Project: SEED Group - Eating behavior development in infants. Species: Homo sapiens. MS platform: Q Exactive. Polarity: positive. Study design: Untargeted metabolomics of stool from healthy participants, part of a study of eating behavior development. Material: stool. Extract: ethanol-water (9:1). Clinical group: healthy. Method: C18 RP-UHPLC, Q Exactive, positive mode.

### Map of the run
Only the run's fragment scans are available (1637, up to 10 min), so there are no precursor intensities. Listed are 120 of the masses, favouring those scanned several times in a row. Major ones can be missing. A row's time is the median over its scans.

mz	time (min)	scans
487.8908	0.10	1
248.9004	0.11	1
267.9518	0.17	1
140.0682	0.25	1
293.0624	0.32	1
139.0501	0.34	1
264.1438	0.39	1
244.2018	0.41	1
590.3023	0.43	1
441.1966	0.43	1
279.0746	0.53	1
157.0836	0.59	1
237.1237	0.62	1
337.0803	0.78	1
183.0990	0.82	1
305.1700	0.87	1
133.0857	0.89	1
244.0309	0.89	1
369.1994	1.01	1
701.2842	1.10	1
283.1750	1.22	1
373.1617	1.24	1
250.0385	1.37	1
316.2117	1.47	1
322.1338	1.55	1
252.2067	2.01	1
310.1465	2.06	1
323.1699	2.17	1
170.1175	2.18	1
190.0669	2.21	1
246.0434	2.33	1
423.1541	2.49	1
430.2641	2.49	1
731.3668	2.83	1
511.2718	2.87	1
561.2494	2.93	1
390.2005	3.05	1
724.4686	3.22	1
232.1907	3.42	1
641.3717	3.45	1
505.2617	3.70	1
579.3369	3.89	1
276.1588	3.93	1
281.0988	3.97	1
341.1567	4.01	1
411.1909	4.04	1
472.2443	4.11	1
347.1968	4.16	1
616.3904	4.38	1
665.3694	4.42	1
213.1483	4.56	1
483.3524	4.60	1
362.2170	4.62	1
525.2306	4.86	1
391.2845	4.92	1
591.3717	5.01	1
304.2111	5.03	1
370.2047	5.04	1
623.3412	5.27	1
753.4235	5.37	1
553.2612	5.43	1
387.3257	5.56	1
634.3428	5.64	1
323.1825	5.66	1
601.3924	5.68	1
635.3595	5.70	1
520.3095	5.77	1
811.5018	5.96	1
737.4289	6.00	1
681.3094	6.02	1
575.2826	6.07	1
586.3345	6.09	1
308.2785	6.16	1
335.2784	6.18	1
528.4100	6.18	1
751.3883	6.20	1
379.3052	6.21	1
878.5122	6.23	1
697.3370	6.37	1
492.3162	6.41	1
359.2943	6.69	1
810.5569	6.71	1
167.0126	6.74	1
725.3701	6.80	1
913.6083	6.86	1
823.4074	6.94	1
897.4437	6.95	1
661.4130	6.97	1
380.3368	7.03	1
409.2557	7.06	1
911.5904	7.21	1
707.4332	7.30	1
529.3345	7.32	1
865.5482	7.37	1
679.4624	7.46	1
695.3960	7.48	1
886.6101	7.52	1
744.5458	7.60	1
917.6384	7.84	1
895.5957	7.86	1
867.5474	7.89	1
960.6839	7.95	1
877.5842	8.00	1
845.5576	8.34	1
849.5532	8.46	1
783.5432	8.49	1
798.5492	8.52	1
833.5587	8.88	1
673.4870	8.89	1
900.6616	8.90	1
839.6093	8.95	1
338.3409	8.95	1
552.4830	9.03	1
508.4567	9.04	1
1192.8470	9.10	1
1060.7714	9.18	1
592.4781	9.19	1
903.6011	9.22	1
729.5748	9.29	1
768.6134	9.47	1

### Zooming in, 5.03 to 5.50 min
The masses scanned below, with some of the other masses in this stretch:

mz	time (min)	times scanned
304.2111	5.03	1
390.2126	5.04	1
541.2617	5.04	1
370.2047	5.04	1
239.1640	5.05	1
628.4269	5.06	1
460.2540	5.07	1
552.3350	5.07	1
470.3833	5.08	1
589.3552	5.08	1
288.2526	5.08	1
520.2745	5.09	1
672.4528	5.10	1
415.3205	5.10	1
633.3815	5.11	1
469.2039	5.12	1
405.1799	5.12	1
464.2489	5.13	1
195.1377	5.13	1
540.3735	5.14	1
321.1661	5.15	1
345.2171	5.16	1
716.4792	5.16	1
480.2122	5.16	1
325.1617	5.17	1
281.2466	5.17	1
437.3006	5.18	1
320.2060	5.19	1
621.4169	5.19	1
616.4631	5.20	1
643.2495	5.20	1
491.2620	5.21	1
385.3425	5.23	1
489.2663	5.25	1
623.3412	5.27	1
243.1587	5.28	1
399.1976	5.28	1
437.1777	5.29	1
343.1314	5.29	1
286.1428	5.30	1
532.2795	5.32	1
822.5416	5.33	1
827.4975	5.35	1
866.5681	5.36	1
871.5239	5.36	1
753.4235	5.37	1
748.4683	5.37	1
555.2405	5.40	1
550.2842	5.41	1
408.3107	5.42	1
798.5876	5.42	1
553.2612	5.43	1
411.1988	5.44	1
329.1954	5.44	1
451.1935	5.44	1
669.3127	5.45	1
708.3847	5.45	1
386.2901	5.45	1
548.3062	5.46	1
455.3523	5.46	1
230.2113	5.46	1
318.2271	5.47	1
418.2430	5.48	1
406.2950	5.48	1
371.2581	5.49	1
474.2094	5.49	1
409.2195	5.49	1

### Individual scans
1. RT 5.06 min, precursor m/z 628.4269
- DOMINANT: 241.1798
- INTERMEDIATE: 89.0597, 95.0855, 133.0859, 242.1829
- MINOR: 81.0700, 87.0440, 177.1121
Likely formula C30H58O12 ([M+NH4]+, ion C30H62NO12+).
Annotated peaks: 241.1798 C14H25O3+; 177.1121 C8H17O4+; 95.0855 C7H11+; 89.0597 C4H9O2+; 87.0440 C4H7O2+

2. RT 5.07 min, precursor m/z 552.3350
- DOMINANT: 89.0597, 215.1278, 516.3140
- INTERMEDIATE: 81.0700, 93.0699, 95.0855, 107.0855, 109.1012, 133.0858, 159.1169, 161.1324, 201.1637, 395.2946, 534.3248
Tentative composition C30H50NO6S+. This scan alone may not settle the call.
Annotated peaks: 534.3248 C30H48NO5S+ loss of H2O; 516.3140 C30H46NO4S+ loss of 2 H2O; 395.2946 C27H39O2+; 215.1278 C11H19O4+; 201.1637 C15H21+; 161.1324 C12H17+; 159.1169 C12H15+; 109.1012 C8H13+; 107.0855 C8H11+; 95.0855 C7H11+; 93.0699 C7H9+; 81.0700 C6H9+

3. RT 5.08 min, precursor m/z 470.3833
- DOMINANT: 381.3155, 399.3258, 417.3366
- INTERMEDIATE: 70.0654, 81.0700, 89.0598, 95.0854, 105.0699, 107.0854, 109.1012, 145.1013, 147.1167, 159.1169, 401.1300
[M+NH4]+ of C27H48O5; a weak lead is 5beta-Bufol, CC(CCCC(C)(O)CO)C1CCC2C3C(O)CC4CC(O)CCC4(C)C3CC(O)C12C or something close to it.
Structure candidates for C27H48O5 [M+NH4]+, most likely first: 5beta-Bufol, CC(CCCC(C)(O)CO)C1CCC2C3C(O)CC4CC(O)CCC4(C)C3CC(O)C12C, p=0.43; not listed, p=0.57
Annotated peaks: 417.3366 C27H45O3+ loss of 2 H2O + NH3; 399.3258 C27H43O2+; 381.3155 C27H41O+; 159.1169 C12H15+; 147.1167 C11H15+; 145.1013 C11H13+; 109.1012 C8H13+; 107.0854 C8H11+; 105.0699 C8H9+; 95.0854 C7H11+; 81.0700 C6H9+

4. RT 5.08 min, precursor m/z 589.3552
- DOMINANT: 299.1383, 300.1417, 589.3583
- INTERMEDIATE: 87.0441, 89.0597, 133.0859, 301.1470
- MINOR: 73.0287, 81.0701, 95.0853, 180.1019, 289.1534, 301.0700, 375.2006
Likely formula C28H54O11 ([M+Na]+, ion C28H54NaO11+). This ion alone may not settle the call.
Annotated peaks: 589.3583 C28H54NaO11+ (precursor); 95.0853 C7H11+; 89.0597 C4H9O2+; 87.0441 C4H7O2+; 81.0701 C6H9+; 73.0287 C3H5O2+

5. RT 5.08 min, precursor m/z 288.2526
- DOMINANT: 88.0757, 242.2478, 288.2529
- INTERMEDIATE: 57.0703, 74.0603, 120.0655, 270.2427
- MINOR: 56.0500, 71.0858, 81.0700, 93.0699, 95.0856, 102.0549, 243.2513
Likely formula C16H33NO3 ([M+H]+, ion C16H34NO3+).
Structure candidates for C16H33NO3 [M+H]+, most likely first: 2-[dodecyl(2-hydroxyethyl)amino]acetic acid, CCCCCCCCCCCCN(CCO)CC(=O)O, p=0.25; not listed, p=0.75
Annotated peaks: 288.2529 C16H34NO3+ (precursor); 270.2427 C16H32NO2+ loss of H2O; 242.2478 C15H32NO+ loss of CH2O2; 120.0655 C4H10NO3+; 102.0549 C4H8NO2+; 95.0856 C7H11+; 93.0699 C7H9+; 88.0757 C4H10NO+; 81.0700 C6H9+; 74.0603 C3H8NO+; 71.0858 C5H11+; 57.0703 C4H9+; 56.0500 C3H6N+

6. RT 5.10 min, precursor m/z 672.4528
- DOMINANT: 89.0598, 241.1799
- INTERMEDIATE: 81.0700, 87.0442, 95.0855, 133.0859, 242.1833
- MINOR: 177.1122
Likely formula C32H62O13 ([M+NH4]+, ion C32H66NO13+).
Annotated peaks: 241.1799 C14H25O3+; 177.1122 C8H17O4+; 95.0855 C7H11+; 89.0598 C4H9O2+; 87.0442 C4H7O2+; 81.0700 C6H9+

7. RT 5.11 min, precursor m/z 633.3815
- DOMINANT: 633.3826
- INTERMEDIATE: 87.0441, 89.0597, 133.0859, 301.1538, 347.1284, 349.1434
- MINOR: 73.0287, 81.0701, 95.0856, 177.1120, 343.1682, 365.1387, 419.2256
Comes out with scan 1, and together they fit one molecule, C30H58O12, as [M+NH4]+ there and [M+Na]+ here. That would make the ion C30H58NaO12+.
Annotated peaks: 633.3826 C30H58NaO12+ (precursor); 419.2256 C18H36NaO9+; 177.1120 C8H17O4+; 95.0856 C7H11+; 89.0597 C4H9O2+; 87.0441 C4H7O2+; 81.0701 C6H9+; 73.0287 C3H5O2+

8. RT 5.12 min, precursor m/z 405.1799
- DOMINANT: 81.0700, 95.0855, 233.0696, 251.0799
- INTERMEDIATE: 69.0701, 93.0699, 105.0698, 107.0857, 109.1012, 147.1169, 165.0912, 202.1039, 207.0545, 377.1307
Small ions: 147.1169 C11H15+, 109.1012 C8H13+, 107.0857 C8H11+, 105.0698 C8H9+, 95.0855 C7H11+, 93.0699 C7H9+, 81.0700 C6H9+, 69.0701 C5H9+. Tentative formulas, best first: C15H35O8P2+, score 0.09.

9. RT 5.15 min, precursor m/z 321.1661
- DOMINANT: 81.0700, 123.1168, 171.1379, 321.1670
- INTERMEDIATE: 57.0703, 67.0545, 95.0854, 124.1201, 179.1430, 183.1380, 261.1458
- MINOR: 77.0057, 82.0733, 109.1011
Likely formula C16H26O5 ([M+Na]+, ion C16H26NaO5+).
Annotated peaks: 321.1670 C16H26NaO5+ (precursor); 261.1458 C14H22NaO3+ loss of C2H4O2; 183.1380 C11H19O2+; 179.1430 C12H19O+; 171.1379 C10H19O2+; 123.1168 C9H15+; 109.1011 C8H13+; 95.0854 C7H11+; 81.0700 C6H9+; 67.0545 C5H7+; 57.0703 C4H9+

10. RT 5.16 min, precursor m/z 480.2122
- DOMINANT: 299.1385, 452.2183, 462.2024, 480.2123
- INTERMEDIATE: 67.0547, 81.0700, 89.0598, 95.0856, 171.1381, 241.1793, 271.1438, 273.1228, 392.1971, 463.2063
Tentative composition C26H30N3O6+.
Structure candidates for C26H29N3O6 [M+H]+, most likely first: C=CC1=C(C)C(=Cc2[nH]c(Cc3[nH]c(C=O)c(C)c3CCC(=O)O)c(CCC(=O)O)c2C)NC1=O, p=0.05; C=CC1=C(C)C(=O)NC1=Cc1[nH]c(Cc2[nH]c(C=O)c(C)c2CCC(=O)O)c(CCC(=O)O)c1C, p=0.05; not listed, p=0.90
Annotated peaks: 480.2123 C26H30N3O6+ (precursor); 462.2024 C26H28N3O5+ loss of H2O; 452.2183 C25H30N3O5+ loss of CO; 392.1971 C23H26N3O3+ loss of C3H4O3; 299.1385 C17H19N2O3+; 273.1228 C15H17N2O3+; 271.1438 C16H19N2O2+; 171.1381 C10H19O2+; 95.0856 C7H11+; 81.0700 C6H9+; 67.0547 C5H7+

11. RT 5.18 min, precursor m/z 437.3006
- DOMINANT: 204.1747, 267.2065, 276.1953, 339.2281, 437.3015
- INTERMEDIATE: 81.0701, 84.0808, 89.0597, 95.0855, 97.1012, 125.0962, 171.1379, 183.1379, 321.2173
Tentative composition C24H41N2O5+.
Annotated peaks: 437.3015 C24H41N2O5+ (precursor); 339.2281 C18H31N2O4+ loss of C6H10O; 321.2173 C18H29N2O3+; 276.1953 C17H26NO2+; 267.2065 C15H27N2O2+; 204.1747 C14H22N+; 183.1379 C11H19O2+; 171.1379 C10H19O2+; 125.0962 C8H13O+; 97.1012 C7H13+; 95.0855 C7H11+; 84.0808 C5H10N+; 81.0701 C6H9+

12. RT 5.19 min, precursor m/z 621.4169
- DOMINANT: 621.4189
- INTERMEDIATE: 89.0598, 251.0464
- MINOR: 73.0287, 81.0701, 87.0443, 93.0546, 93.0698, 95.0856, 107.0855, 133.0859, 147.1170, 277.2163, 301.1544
Tentative composition C30H62NaO11+. This scan alone may not settle the call.
Annotated peaks: 621.4189 C30H62NaO11+ (precursor); 277.2163 C18H29O2+; 147.1170 C11H15+; 107.0855 C8H11+; 95.0856 C7H11+; 93.0698 C7H9+; 93.0546 C3H9O3+; 89.0598 C4H9O2+; 87.0443 C4H7O2+; 81.0701 C6H9+; 73.0287 C3H5O2+

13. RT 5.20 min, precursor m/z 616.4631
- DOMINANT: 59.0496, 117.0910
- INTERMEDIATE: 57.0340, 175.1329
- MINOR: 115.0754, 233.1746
Likely PPG (10), CC(O)COC(C)COC(C)COC(C)COC(C)COC(C)COC(C)COC(C)COC(C)COC(C)CO (C30H62O11, [M+NH4]+).
Structure candidates for C30H62O11 [M+NH4]+, most likely first: PPG (10), CC(O)COC(C)COC(C)COC(C)COC(C)COC(C)COC(C)COC(C)COC(C)COC(C)CO, p=0.81; CC(O)COC(C)COC(C)COC(C)COC(C)COCC(C)OCC(C)OCC(C)OCC(C)OCC(C)O, p=0.06; not listed, p=0.13
Annotated peaks: 233.1746 C12H25O4+; 175.1329 C9H19O3+; 117.0910 C6H13O2+; 59.0496 C3H7O+; 57.0340 C3H5O+

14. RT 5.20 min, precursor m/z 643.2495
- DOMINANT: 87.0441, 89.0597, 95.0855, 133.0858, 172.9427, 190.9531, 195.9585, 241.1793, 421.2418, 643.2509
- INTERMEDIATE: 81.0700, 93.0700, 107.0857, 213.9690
Small ions: 107.0857 C8H11+, 95.0855 C7H11+, 93.0700 C7H9+, 89.0597 C4H9O2+, 87.0441 C4H7O2+, 81.0700 C6H9+. Often a marker: 89.0597 (polyethylene glycol unit); isomers are possible.

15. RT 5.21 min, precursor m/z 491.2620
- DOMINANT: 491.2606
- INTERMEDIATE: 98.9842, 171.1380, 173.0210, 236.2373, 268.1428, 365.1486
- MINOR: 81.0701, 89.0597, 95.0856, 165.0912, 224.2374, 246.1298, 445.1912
Small ions: 171.1380 C10H19O2+, 95.0856 C7H11+, 89.0597 C4H9O2+, 81.0701 C6H9+. Often a marker: 89.0597 (polyethylene glycol unit); isomers are possible.

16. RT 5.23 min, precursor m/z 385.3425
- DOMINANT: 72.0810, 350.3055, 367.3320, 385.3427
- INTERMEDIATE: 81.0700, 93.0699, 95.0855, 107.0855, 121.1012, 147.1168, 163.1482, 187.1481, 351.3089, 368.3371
Likely formula C22H44N2O3 ([M+H]+, ion C22H45N2O3+).
Annotated peaks: 385.3427 C22H45N2O3+ (precursor); 367.3320 C22H43N2O2+ loss of H2O; 350.3055 C22H40NO2+ loss of H2O + NH3; 187.1481 C14H19+; 163.1482 C12H19+; 147.1168 C11H15+; 121.1012 C9H13+; 107.0855 C8H11+; 95.0855 C7H11+; 93.0699 C7H9+; 81.0700 C6H9+; 72.0810 C4H10N+

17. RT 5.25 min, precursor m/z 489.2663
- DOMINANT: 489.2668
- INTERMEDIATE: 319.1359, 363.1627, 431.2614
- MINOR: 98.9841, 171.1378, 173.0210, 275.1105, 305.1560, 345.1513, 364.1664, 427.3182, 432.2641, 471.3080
Likely formula C22H42O10 ([M+Na]+, ion C22H42NaO10+). Class: Carboxylic acids and derivatives.
Structure candidates for C22H42O10 [M+Na]+, most likely first: CCCCCCCC(=O)OCCOCCOCCOCCOCCOCCOCC(=O)O, p=0.43; CCCCC(CC)C(=O)OCCOCCOCCOCCOCCOCCOCC(=O)O, p=0.28; not listed, p=0.29
Annotated peaks: 489.2668 C22H42NaO10+ (precursor); 431.2614 C20H40NaO8+ loss of C2H2O2; 363.1627 C14H28NaO9+; 345.1513 C14H26NaO8+; 319.1359 C12H24NaO8+; 305.1560 C12H26NaO7+; 275.1105 C10H20NaO7+; 171.1378 C10H19O2+

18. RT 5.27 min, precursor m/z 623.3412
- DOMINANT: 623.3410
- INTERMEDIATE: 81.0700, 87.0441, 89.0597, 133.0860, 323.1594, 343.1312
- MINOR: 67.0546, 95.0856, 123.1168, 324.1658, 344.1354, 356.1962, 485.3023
Small ions: 123.1168 C9H15+, 95.0856 C7H11+, 89.0597 C4H9O2+, 87.0441 C4H7O2+, 81.0700 C6H9+, 67.0546 C5H7+. Often a marker: 89.0597 (polyethylene glycol unit); isomers are possible.

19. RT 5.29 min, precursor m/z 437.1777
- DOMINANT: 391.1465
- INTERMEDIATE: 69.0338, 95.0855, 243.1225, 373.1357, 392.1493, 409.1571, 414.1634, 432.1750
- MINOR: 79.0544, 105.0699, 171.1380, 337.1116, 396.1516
Small ions: 95.0855 C7H11+, 69.0338 C4H5O+.

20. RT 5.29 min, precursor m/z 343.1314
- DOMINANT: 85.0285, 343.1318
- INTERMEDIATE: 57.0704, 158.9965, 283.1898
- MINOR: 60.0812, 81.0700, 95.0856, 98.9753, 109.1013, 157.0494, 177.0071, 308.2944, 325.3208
Small ions: 109.1013 C8H13+, 95.0856 C7H11+, 85.0285 C4H5O2+, 81.0700 C6H9+, 60.0812 C3H10N+, 57.0704 C4H9+. Often a marker: 85.0285 (the acylcarnitine marker); isomers are possible.

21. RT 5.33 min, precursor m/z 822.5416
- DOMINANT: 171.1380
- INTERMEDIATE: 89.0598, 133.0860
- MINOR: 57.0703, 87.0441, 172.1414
Likely CCCCCCCC(=O)OCCOCCOCCOCCOCCOCCOCCOCCOCCOCCOCCOCCOCCOCCOCCO (C38H76O17, [M+NH4]+).
Structure candidates for C38H76O17 [M+NH4]+, most likely first: CCCCCCCC(=O)OCCOCCOCCOCCOCCOCCOCCOCCOCCOCCOCCOCCOCCOCCOCCO, p=0.73; CCCCC(CC)C(=O)OCCOCCOCCOCCOCCOCCOCCOCCOCCOCCOCCOCCOCCOCCOCCO, p=0.04; not listed, p=0.23
Annotated peaks: 171.1380 C10H19O2+; 89.0598 C4H9O2+

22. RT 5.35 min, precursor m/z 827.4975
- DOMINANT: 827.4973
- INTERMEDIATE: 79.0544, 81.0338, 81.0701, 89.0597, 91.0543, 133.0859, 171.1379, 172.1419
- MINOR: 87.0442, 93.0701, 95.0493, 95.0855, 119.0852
Comes out with scan 21, and together they fit one molecule, C38H76O17, as [M+NH4]+ there and [M+Na]+ here. [M+Na]+ of C38H76O17; best candidate, uncertain: CCCCCCCC(=O)OCCOCCOCCOCCOCCOCCOCCOCCOCCOCCOCCOCCOCCOCCOCCO. This ion alone may not settle the call.
Annotated peaks: 827.4973 C38H76NaO17+ (precursor); 171.1379 C10H19O2+; 119.0852 C9H11+; 95.0855 C7H11+; 95.0493 C6H7O+; 93.0701 C7H9+; 91.0543 C7H7+; 89.0597 C4H9O2+; 87.0442 C4H7O2+; 81.0701 C6H9+; 81.0338 C5H5O+; 79.0544 C6H7+

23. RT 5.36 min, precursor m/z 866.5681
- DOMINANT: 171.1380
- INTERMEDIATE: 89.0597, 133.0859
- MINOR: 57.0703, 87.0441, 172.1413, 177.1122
Likely CCCCCCCC(=O)OCCOCCOCCOCCOCCOCCOCCOCCOCCOCCOCCOCCOCCOCCOCCOCCO (C40H80O18, [M+NH4]+).
Structure candidates for C40H80O18 [M+NH4]+, most likely first: CCCCCCCC(=O)OCCOCCOCCOCCOCCOCCOCCOCCOCCOCCOCCOCCOCCOCCOCCOCCO, p=0.73; not listed, p=0.27
Annotated peaks: 171.1380 C10H19O2+; 89.0597 C4H9O2+; 87.0441 C4H7O2+; 57.0703 C4H9+

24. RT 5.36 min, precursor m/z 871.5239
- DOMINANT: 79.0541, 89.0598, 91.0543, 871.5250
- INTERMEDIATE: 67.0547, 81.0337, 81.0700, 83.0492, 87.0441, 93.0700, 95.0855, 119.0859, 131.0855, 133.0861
Elutes with scan 23, and together they fit one molecule, C40H80O18, as [M+NH4]+ there and [M+Na]+ here. [M+Na]+ of C40H80O18; best candidate, uncertain: CCCCCCCC(=O)OCCOCCOCCOCCOCCOCCOCCOCCOCCOCCOCCOCCOCCOCCOCCOCCO. This ion alone may not settle the call.
Annotated peaks: 871.5250 C40H80NaO18+ (precursor); 131.0855 C10H11+; 119.0859 C9H11+; 95.0855 C7H11+; 93.0700 C7H9+; 91.0543 C7H7+; 89.0598 C4H9O2+; 87.0441 C4H7O2+; 83.0492 C5H7O+; 81.0700 C6H9+; 81.0337 C5H5O+; 79.0541 C6H7+; 67.0547 C5H7+

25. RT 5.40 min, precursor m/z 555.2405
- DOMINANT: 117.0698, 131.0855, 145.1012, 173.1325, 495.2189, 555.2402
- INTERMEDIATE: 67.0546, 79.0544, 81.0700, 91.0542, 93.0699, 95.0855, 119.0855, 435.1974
Likely formula C25H40O12 ([M+Na]+, ion C25H40NaO12+). This ion alone may not settle the call.
Annotated peaks: 555.2402 C25H40NaO12+ (precursor); 495.2189 C23H36NaO10+ loss of C2H4O2; 435.1974 C21H32NaO8+; 173.1325 C13H17+; 145.1012 C11H13+; 131.0855 C10H11+; 119.0855 C9H11+; 117.0698 C9H9+; 95.0855 C7H11+; 93.0699 C7H9+; 91.0542 C7H7+; 81.0700 C6H9+; 79.0544 C6H7+; 67.0546 C5H7+

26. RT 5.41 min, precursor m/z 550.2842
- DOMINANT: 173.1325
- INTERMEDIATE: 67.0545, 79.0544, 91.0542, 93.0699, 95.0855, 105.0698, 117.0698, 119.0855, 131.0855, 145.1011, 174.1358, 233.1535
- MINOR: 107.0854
Elutes with scan 25, and the two masses fit one molecule, C25H40O12, as [M+Na]+ there and [M+NH4]+ here. So this ion is probably C25H44NO12+.
Annotated peaks: 233.1535 C15H21O2+; 173.1325 C13H17+; 145.1011 C11H13+; 131.0855 C10H11+; 119.0855 C9H11+; 117.0698 C9H9+; 107.0854 C8H11+; 105.0698 C8H9+; 95.0855 C7H11+; 93.0699 C7H9+; 91.0542 C7H7+; 79.0544 C6H7+; 67.0545 C5H7+

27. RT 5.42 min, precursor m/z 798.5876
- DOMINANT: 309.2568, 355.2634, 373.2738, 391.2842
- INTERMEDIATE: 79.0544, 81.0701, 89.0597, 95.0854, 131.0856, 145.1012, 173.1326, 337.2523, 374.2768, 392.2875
Likely 12-Ketolithocholic acid, CC(CCC(=O)O)C1CCC2C3CCC4CC(O)CCC4(C)C3CC(=O)C12C or a close isomer (C24H38O4, [2M+NH4]+). This ion alone may not settle the call.
Annotated peaks: 391.2842 C24H39O4+; 373.2738 C24H37O3+; 355.2634 C24H35O2+; 337.2523 C24H33O+; 309.2568 C23H33+; 173.1326 C13H17+; 145.1012 C11H13+; 131.0856 C10H11+; 95.0854 C7H11+; 81.0701 C6H9+; 79.0544 C6H7+

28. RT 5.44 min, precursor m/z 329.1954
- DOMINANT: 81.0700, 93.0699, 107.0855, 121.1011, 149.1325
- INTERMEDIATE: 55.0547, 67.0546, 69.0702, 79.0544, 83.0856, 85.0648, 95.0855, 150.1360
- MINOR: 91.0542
Likely formula C17H28O6 ([M+H]+, ion C17H29O6+).
Annotated peaks: 149.1325 C11H17+; 121.1011 C9H13+; 107.0855 C8H11+; 95.0855 C7H11+; 93.0699 C7H9+; 91.0542 C7H7+; 85.0648 C5H9O+; 83.0856 C6H11+; 81.0700 C6H9+; 79.0544 C6H7+; 69.0702 C5H9+; 67.0546 C5H7+; 55.0547 C4H7+

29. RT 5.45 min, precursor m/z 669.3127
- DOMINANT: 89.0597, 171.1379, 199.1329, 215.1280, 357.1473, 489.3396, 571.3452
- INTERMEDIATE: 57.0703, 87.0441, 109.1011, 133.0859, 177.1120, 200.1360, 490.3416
Tentative composition C28H54NaO14S+. This ion alone may not settle the call.
Annotated peaks: 571.3452 C28H52NaO10+ loss of H2O4S; 489.3396 C24H50NaO8+; 215.1280 C11H19O4+; 199.1329 C11H19O3+; 177.1120 C8H17O4+; 171.1379 C10H19O2+; 109.1011 C8H13+; 89.0597 C4H9O2+; 87.0441 C4H7O2+; 57.0703 C4H9+

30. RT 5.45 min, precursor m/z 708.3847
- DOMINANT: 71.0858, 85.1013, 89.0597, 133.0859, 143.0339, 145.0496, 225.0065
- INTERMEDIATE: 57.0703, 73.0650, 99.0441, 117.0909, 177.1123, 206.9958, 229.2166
Small ions: 145.0496 C6H9O4+, 143.0339 C6H7O4+, 117.0909 C6H13O2+, 99.0441 C5H7O2+, 89.0597 C4H9O2+, 85.1013 C6H13+, 73.0650 C4H9O+, 71.0858 C5H11+, 57.0703 C4H9+. Often a marker: 89.0597 (polyethylene glycol unit); isomers are possible.

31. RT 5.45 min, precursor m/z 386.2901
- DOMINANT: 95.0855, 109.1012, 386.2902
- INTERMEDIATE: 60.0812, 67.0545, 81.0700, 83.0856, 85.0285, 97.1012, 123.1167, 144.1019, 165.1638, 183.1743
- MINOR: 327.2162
Likely formula C21H39NO5 ([M+H]+, ion C21H40NO5+).
Annotated peaks: 386.2902 C21H40NO5+ (precursor); 327.2162 C18H31O5+ loss of C3H9N; 183.1743 C12H23O+; 165.1638 C12H21+; 144.1019 C7H14NO2+; 123.1167 C9H15+; 109.1012 C8H13+; 97.1012 C7H13+; 95.0855 C7H11+; 85.0285 C4H5O2+; 83.0856 C6H11+; 81.0700 C6H9+; 67.0545 C5H7+; 60.0812 C3H10N+

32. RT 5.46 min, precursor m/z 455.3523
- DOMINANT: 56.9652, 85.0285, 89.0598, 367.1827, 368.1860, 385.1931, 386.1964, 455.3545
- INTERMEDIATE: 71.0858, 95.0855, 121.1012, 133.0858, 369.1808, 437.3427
Tentative composition C30H47O3+. Some main peaks are unassigned, so the spectrum may be mixed.

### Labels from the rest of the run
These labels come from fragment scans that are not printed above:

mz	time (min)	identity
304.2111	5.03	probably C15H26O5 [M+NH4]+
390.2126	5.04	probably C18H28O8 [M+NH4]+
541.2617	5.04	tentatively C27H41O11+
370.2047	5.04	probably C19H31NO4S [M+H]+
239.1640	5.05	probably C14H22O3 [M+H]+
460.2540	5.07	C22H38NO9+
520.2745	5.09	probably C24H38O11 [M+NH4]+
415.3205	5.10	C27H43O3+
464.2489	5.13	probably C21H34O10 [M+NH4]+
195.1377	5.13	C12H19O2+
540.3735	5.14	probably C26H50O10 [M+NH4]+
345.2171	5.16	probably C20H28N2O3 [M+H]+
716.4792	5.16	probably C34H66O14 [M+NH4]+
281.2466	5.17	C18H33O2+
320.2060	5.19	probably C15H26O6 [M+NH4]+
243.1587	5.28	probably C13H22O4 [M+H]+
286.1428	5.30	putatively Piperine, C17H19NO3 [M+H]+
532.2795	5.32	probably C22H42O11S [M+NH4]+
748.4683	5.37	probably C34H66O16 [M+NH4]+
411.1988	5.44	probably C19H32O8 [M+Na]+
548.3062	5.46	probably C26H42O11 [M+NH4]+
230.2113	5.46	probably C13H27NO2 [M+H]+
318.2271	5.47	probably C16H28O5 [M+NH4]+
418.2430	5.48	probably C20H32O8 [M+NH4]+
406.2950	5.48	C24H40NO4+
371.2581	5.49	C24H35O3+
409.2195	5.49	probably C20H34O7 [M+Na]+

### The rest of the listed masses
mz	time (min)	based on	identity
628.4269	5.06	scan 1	probably C30H58O12 [M+NH4]+
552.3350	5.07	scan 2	tentatively C30H50NO6S+
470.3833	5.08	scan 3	tentatively 5beta-Bufol or an isomer, C27H48O5 [M+NH4]+
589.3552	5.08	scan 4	probably C28H54O11 [M+Na]+
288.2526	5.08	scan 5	probably C16H33NO3 [M+H]+
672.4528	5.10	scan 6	probably C32H62O13 [M+NH4]+
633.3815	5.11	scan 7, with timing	probably [M+Na]+ of the molecule that gives 628.4269 (C30H58O12)
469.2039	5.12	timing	probably [M+Na]+ of the molecule that gives 464.2489 (C21H34O10)
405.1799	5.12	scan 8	unknown
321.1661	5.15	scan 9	probably C16H26O5 [M+Na]+
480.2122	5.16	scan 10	tentatively C26H30N3O6+
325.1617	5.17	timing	probably [M+Na]+ of the molecule that gives 320.2060 (C15H26O6)
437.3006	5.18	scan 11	tentatively C24H41N2O5+
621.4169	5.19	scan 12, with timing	probably [M+Na]+ of the molecule that gives 616.4631 (likely PPG (10)), usually a lab contaminant
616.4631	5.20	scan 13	likely PPG (10), C30H62O11 [M+NH4]+, usually a lab contaminant
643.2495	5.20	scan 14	unknown
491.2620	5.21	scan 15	unknown
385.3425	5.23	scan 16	probably C22H44N2O3 [M+H]+
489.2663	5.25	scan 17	probably C22H42O10 [M+Na]+
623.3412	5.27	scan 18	unknown
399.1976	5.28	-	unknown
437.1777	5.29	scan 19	unknown
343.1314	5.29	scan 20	unknown
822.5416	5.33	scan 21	likely CCCCCCCC(=O)OCCOCCOCCOCCOCCOCCOCCOCCOCCOCCOCCOCCOCCOCCOCCO, C38H76O17 [M+NH4]+, usually a lab contaminant
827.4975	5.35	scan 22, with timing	probably [M+Na]+ of the molecule that gives 822.5416 (C38H76O17), usually a lab contaminant
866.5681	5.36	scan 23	likely CCCCCCCC(=O)OCCOCCOCCOCCOCCOCCOCCOCCOCCOCCOCCOCCOCCOCCOCCOCCO, C40H80O18 [M+NH4]+, usually a lab contaminant
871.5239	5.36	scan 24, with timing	probably [M+Na]+ of the molecule that gives 866.5681 (C40H80O18), usually a lab contaminant
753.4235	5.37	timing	probably [M+Na]+ of the molecule that gives 748.4683 (C34H66O16)
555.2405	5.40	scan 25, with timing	probably [M+Na]+ of the molecule that gives 550.2842 (C25H40O12)
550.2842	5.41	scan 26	probably C25H40O12 [M+NH4]+
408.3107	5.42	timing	probably [M+NH4]+ of the molecule that gives 798.5876 (likely 12-Ketolithocholic acid or an isomer)
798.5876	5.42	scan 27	likely 12-Ketolithocholic acid or an isomer, C24H38O4 [2M+NH4]+
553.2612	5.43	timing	probably [M+Na]+ of the molecule that gives 548.3062 (C26H42O11)
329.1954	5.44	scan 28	probably C17H28O6 [M+H]+
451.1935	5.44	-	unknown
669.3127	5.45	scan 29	tentatively C28H54NaO14S+
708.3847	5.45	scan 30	unknown
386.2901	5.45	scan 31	probably C21H39NO5 [M+H]+
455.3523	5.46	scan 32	tentatively C30H47O3+ (the spectrum may be mixed)
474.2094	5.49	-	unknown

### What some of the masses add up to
- At 5.06 min, 2 masses probably come from one molecule, C30H58O12: 628.4269 [M+NH4]+ and 633.3815 [M+Na]+.
- At 5.13 min, 2 masses probably come from one molecule, C21H34O10: 464.2489 [M+NH4]+ and 469.2039 [M+Na]+.
- At 5.19 min, 2 masses probably come from one molecule, C15H26O6: 320.2060 [M+NH4]+ and 325.1617 [M+Na]+.
- At 5.20 min, 2 masses probably come from one molecule, likely PPG (10) (C30H62O11), usually a lab contaminant: 616.4631 [M+NH4]+ and 621.4169 [M+Na]+.
- At 5.33 min, 2 masses probably come from one molecule, likely CCCCCCCC(=O)OCCOCCOCCOCCOCCOCCOCCOCCOCCOCCOCCOCCOCCOCCOCCO (C38H76O17), usually a lab contaminant: 822.5416 [M+NH4]+ and 827.4975 [M+Na]+.
- At 5.36 min, 2 masses probably come from one molecule, likely CCCCCCCC(=O)OCCOCCOCCOCCOCCOCCOCCOCCOCCOCCOCCOCCOCCOCCOCCOCCO (C40H80O18), usually a lab contaminant: 866.5681 [M+NH4]+ and 871.5239 [M+Na]+.
- At 5.37 min, 2 masses probably come from one molecule, C34H66O16: 748.4683 [M+NH4]+ and 753.4235 [M+Na]+.
- At 5.41 min, 2 masses probably come from one molecule, C25H40O12: 550.2842 [M+NH4]+ and 555.2405 [M+Na]+.
- At 5.42 min, 2 masses probably come from one molecule, likely 12-Ketolithocholic acid or an isomer (C24H38O4): 798.5876 [2M+NH4]+ and 408.3107 [M+NH4]+.
- At 5.46 min, 2 masses probably come from one molecule, C26H42O11: 548.3062 [M+NH4]+ and 553.2612 [M+Na]+.